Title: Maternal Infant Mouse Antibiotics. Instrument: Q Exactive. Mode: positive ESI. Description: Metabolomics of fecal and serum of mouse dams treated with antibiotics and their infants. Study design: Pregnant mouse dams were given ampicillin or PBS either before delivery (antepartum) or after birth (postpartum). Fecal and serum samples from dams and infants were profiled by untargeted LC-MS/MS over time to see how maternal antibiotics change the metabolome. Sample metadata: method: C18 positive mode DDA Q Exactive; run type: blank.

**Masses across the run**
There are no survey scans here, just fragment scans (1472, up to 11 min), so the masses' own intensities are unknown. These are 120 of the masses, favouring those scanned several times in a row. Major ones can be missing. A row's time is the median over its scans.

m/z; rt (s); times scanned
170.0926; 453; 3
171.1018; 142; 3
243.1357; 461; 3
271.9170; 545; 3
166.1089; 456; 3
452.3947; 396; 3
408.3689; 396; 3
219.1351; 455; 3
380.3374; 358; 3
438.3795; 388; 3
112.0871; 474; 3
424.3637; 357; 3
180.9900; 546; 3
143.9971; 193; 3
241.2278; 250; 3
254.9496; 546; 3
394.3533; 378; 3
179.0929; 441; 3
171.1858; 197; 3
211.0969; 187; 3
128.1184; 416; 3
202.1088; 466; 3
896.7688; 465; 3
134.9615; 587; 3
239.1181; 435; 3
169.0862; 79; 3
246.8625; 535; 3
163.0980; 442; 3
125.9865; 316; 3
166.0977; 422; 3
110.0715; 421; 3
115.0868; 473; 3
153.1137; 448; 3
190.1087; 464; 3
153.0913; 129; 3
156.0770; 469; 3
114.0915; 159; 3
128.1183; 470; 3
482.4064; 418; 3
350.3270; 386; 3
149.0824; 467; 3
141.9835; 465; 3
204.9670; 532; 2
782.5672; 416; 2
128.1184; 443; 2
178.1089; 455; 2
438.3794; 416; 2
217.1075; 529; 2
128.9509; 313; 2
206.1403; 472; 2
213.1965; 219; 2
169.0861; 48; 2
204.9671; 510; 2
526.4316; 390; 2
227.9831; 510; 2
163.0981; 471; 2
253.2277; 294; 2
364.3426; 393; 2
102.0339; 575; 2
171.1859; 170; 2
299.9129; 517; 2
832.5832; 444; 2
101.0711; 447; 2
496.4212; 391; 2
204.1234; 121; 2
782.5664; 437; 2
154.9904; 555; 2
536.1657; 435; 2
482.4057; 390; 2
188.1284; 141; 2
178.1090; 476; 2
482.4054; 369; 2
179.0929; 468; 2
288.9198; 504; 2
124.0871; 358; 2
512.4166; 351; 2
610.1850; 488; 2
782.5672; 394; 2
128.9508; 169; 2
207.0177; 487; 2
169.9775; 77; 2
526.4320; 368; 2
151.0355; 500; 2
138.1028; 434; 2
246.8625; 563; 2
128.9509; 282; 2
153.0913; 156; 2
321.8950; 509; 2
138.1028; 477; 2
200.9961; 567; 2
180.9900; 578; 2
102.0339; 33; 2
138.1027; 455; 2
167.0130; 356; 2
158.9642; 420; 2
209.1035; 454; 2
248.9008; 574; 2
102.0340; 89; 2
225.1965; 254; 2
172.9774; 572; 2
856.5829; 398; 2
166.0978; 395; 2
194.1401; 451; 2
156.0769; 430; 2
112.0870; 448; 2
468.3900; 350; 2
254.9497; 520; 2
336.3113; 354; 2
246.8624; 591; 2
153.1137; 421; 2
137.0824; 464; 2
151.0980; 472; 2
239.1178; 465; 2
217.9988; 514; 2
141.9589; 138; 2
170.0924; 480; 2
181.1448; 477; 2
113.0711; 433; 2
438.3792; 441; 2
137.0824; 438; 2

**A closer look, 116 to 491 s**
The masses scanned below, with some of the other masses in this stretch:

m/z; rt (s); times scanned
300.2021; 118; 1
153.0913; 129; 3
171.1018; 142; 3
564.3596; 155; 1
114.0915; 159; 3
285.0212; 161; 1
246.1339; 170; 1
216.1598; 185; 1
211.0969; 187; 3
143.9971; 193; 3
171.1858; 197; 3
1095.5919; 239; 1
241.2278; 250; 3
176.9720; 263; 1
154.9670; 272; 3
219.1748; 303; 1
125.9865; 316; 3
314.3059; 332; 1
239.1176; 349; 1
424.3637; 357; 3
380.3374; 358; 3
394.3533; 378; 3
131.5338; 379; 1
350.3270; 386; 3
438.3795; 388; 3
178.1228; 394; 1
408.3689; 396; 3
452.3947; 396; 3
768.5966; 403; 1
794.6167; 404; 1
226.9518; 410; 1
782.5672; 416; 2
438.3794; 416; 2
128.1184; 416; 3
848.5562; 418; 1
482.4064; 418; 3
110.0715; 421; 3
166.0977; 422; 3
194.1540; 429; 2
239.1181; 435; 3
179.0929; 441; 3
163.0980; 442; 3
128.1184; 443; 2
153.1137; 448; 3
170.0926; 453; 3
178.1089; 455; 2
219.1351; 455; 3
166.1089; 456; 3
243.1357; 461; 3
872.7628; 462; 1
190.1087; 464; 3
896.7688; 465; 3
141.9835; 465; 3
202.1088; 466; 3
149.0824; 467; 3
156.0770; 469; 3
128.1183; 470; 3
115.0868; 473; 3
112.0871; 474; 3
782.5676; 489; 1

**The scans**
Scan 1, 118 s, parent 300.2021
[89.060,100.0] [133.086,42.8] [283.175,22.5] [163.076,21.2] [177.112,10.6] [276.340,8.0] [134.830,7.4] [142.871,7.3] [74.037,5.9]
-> Hexaethylene glycol, OCCOCCOCCOCCOCCOCCO; C12H26O7, [M+NH4]+. No standard was run. Confidence 0.94.
Chance of each structure for C12H26O7 [M+NH4]+:
- Hexaethylene glycol, OCCOCCOCCOCCOCCOCCO, p=94%
- none of these, p=6%

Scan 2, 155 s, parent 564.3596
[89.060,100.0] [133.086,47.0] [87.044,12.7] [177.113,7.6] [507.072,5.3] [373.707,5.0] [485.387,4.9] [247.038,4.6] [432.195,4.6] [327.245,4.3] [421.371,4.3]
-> dodecaethylene glycol, OCCOCCOCCOCCOCCOCCOCCOCCOCCOCCOCCOCCO; C24H50O13, [M+NH4]+. No standard was run. Confidence 0.94. Class: Organooxygen compounds.
Chance of each structure for C24H50O13 [M+NH4]+:
- dodecaethylene glycol, OCCOCCOCCOCCOCCOCCOCCOCCOCCOCCOCCOCCO, p=94%
- none of these, p=6%

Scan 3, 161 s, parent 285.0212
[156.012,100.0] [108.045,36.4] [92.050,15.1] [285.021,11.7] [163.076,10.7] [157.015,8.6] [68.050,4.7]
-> Putatively Sulfachloropyridazine (C10H9ClN4O2S, [M+H]+): Nc1ccc(S(=O)(=O)Nc2ccc(Cl)nn2)cc1 The isomer Sulfaclozine (Nc1ccc(S(=O)(=O)Nc2cncc(Cl)n2)cc1) fits about as well.

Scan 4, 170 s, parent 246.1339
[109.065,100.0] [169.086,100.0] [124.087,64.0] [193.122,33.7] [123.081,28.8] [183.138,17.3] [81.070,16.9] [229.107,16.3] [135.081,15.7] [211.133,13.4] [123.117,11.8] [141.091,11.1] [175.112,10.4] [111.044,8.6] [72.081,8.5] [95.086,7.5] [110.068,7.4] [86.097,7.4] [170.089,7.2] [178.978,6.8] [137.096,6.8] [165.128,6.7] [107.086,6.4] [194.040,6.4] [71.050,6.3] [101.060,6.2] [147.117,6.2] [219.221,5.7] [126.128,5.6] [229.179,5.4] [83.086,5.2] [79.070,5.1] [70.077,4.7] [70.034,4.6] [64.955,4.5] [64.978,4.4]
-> C11H20NO5+; most likely C11H16O5 as [M+NH4]+. No structure assigned. Confidence 0.95.

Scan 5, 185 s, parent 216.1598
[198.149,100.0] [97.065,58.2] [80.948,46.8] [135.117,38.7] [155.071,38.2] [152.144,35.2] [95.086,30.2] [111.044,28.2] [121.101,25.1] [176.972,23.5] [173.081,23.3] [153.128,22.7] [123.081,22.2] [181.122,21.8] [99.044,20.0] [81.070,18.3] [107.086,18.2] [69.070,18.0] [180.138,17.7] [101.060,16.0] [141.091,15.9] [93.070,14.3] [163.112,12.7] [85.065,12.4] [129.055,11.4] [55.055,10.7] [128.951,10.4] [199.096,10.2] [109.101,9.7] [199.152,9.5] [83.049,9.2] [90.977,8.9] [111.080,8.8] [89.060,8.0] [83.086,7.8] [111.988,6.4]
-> The ion is C11H22NO3+. Confidence 0.98.

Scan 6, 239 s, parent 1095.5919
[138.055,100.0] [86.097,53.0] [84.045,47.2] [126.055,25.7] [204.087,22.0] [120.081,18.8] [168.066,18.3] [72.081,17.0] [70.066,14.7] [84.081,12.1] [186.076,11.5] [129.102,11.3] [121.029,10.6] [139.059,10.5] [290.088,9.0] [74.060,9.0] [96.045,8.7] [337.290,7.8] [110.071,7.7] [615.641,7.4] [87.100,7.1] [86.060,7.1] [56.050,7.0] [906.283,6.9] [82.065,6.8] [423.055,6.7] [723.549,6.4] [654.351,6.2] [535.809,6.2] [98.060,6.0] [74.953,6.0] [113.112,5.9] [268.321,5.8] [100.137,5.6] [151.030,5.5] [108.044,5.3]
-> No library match. Formula: undetermined. By mass alone: 138.055 C7H8NO2+, 126.055 C6H8NO2+, 120.081 C8H10N+, 86.097 C5H12N+, 84.045 C4H6NO+.

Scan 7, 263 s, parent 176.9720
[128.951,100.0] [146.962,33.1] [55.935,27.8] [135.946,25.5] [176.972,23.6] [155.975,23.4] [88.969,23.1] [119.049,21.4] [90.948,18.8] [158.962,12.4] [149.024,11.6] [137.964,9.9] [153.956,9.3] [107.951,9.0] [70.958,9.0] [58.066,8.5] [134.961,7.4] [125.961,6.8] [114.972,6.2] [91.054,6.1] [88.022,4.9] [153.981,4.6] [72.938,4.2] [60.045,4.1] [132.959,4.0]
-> Likely inorganic or metal-containing ion. Confidence 0.80.

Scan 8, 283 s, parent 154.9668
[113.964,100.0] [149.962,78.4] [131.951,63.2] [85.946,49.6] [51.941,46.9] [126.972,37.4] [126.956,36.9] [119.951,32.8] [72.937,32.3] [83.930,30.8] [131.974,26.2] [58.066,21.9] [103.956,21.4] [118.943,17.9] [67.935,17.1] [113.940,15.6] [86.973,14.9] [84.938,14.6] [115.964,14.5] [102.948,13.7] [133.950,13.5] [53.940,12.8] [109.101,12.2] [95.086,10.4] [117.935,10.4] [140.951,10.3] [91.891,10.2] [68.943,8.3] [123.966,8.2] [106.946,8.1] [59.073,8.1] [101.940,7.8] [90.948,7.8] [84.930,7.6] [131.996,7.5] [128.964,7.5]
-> Likely inorganic or metal-containing ion. Confidence 0.80.

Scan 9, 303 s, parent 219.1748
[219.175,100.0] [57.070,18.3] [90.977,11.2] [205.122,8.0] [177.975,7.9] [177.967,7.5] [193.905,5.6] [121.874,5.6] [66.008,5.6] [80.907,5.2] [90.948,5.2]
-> Ion formula probably C15H23O+.

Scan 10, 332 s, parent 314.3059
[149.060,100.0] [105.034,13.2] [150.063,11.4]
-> Ion formula probably C19H40NO2+. This scan alone may not settle the call.

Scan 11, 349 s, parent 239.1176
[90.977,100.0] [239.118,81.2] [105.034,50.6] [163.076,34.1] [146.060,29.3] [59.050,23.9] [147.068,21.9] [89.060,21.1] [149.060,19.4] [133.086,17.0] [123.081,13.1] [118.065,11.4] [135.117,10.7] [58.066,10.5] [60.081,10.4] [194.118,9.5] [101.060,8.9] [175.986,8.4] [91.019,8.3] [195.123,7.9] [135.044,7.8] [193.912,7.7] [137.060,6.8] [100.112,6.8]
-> Ion formula probably C15H15N2O+. This spectrum alone may not be enough to confirm it.

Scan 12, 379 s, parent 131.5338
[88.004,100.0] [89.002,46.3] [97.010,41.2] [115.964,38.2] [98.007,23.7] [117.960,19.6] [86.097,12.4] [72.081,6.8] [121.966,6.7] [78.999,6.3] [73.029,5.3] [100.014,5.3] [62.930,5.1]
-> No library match. Formula: undetermined.

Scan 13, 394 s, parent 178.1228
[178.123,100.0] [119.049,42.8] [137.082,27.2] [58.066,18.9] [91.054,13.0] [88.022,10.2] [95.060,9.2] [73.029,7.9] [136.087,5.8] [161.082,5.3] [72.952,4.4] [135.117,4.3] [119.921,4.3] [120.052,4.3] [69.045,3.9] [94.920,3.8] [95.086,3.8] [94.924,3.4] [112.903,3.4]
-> C11H16NO+; most likely C11H16NO as [M]+. No structure assigned. Confidence 0.74.
Chance of each structure for C11H16NO [M]+:
- (2-formylphenyl)methyl-trimethylazanium, C[N+](C)(C)Cc1ccccc1C=O, p=34%
- trimethyl(phenacyl)azanium, C[N+](C)(C)CC(=O)c1ccccc1, p=18%
- (3-formylphenyl)methyl-trimethylazanium, C[N+](C)(C)Cc1cccc(C=O)c1, p=16%
- (4-formylphenyl)methyl-trimethylazanium, C[N+](C)(C)Cc1ccc(C=O)cc1, p=5%
- none of these, p=27%

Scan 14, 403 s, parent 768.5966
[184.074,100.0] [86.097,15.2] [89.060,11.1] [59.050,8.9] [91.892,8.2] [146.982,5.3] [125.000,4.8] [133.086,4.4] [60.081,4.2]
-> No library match. Formula: undetermined. By mass alone: 89.060 C4H9O2+, 86.097 C5H12N+, 59.050 C3H7O+.

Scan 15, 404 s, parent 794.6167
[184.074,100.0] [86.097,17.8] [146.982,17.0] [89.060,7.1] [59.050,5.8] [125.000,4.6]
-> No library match. Formula: undetermined. By mass alone: 89.060 C4H9O2+, 86.097 C5H12N+, 59.050 C3H7O+.

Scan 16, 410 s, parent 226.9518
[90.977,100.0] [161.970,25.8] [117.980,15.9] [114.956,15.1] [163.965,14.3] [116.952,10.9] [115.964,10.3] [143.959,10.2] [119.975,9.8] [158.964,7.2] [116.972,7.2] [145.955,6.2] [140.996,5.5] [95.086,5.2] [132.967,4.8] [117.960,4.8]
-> Likely salt cluster ion. Confidence 0.80.

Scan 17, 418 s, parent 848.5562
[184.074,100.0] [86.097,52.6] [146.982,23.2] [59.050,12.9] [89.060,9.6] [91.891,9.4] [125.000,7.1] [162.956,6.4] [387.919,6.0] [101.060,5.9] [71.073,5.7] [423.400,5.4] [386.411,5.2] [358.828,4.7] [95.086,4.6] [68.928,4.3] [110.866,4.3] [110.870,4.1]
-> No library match. Formula: undetermined. By mass alone: 101.060 C5H9O2+, 89.060 C4H9O2+, 86.097 C5H12N+, 59.050 C3H7O+.

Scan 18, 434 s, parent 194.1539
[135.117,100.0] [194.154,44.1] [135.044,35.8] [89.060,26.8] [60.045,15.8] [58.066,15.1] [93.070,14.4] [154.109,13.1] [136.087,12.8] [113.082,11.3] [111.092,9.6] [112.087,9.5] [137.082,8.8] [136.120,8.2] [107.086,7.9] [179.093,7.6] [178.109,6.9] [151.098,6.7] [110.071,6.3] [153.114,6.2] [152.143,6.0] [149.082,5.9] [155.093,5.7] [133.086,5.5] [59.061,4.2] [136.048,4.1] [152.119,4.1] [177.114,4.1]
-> C12H20NO+; most likely C12H19NO as [M+H]+. No structure assigned. This scan alone may not settle the call. Confidence 0.83.

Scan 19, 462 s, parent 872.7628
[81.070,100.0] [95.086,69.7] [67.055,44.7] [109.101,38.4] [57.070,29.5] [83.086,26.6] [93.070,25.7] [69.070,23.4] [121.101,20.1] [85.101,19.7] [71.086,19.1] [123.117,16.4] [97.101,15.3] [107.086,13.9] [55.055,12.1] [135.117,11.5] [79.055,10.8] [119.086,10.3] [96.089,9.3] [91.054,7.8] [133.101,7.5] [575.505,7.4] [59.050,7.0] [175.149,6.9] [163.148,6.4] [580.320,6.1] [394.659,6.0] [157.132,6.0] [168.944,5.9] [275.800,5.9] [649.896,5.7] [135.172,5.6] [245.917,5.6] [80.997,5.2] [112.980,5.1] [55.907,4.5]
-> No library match. Formula: undetermined. By mass alone: 109.101 C8H13+, 95.086 C7H11+, 81.070 C6H9+, 67.055 C5H7+, 57.070 C4H9+.

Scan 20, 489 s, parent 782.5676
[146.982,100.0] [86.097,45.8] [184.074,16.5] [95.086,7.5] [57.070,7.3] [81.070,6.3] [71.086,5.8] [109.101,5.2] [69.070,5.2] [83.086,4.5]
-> C42H82NNaO8P+; most likely C42H82NO8P as [M+Na]+. No structure assigned. Confidence 0.73. Class: Glycerophospholipids.

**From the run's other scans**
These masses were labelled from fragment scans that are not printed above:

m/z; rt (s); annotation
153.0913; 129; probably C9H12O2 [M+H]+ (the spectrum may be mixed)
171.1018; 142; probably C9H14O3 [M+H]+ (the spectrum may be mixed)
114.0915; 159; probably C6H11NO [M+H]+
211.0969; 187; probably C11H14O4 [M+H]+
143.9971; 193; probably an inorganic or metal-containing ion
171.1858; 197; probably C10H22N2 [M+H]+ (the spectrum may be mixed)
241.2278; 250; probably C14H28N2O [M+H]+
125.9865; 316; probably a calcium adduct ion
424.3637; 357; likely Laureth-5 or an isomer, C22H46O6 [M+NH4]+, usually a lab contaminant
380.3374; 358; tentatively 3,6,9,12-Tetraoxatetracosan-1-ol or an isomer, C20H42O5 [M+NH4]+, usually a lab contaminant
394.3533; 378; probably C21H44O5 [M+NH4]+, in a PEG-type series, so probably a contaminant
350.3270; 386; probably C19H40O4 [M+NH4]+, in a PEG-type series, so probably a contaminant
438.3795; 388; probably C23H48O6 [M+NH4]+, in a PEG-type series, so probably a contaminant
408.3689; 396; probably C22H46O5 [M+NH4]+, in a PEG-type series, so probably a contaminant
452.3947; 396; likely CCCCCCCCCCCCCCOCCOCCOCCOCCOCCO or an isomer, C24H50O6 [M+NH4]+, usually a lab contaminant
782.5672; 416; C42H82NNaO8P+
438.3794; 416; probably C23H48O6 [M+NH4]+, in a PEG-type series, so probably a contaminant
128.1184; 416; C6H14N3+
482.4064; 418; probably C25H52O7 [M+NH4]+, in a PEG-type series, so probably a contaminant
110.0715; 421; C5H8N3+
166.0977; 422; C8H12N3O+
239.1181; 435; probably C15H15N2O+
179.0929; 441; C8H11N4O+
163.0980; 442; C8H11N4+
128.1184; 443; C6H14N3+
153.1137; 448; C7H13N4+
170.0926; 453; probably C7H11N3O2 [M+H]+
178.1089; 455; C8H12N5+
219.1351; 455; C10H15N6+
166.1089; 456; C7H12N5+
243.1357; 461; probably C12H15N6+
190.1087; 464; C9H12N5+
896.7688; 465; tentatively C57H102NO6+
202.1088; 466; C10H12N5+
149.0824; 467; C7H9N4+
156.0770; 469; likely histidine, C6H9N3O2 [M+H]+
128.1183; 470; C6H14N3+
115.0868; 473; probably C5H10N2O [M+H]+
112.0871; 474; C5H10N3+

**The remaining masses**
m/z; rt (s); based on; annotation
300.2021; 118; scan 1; Hexaethylene glycol, C12H26O7 [M+NH4]+, usually a lab contaminant
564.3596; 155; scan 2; dodecaethylene glycol, C24H50O13 [M+NH4]+, usually a lab contaminant
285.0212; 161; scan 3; putatively Sulfachloropyridazine or an isomer, C10H9ClN4O2S [M+H]+, often an added standard
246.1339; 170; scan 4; probably C11H16O5 [M+NH4]+
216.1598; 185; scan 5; C11H22NO3+
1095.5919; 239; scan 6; unlabelled
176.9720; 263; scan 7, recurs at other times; probably an inorganic or metal-containing ion (perhaps background, or a peak's tail)
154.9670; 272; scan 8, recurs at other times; probably an inorganic or metal-containing ion (perhaps background, or a peak's tail)
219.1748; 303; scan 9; tentatively C15H23O+
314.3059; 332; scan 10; tentatively C19H40NO2+
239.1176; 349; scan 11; tentatively C15H15N2O+
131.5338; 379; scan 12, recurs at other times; unlabelled (perhaps background, or a peak's tail)
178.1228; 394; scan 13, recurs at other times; probably C11H16NO [M]+ (perhaps background, or a peak's tail)
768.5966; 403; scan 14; unlabelled
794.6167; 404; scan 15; unlabelled
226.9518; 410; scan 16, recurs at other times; probably a salt cluster ion (perhaps background, or a peak's tail)
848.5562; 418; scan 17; unlabelled
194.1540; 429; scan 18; probably C12H19NO [M+H]+
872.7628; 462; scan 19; unlabelled
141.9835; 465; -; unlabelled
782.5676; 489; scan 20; probably C42H82NO8P [M+Na]+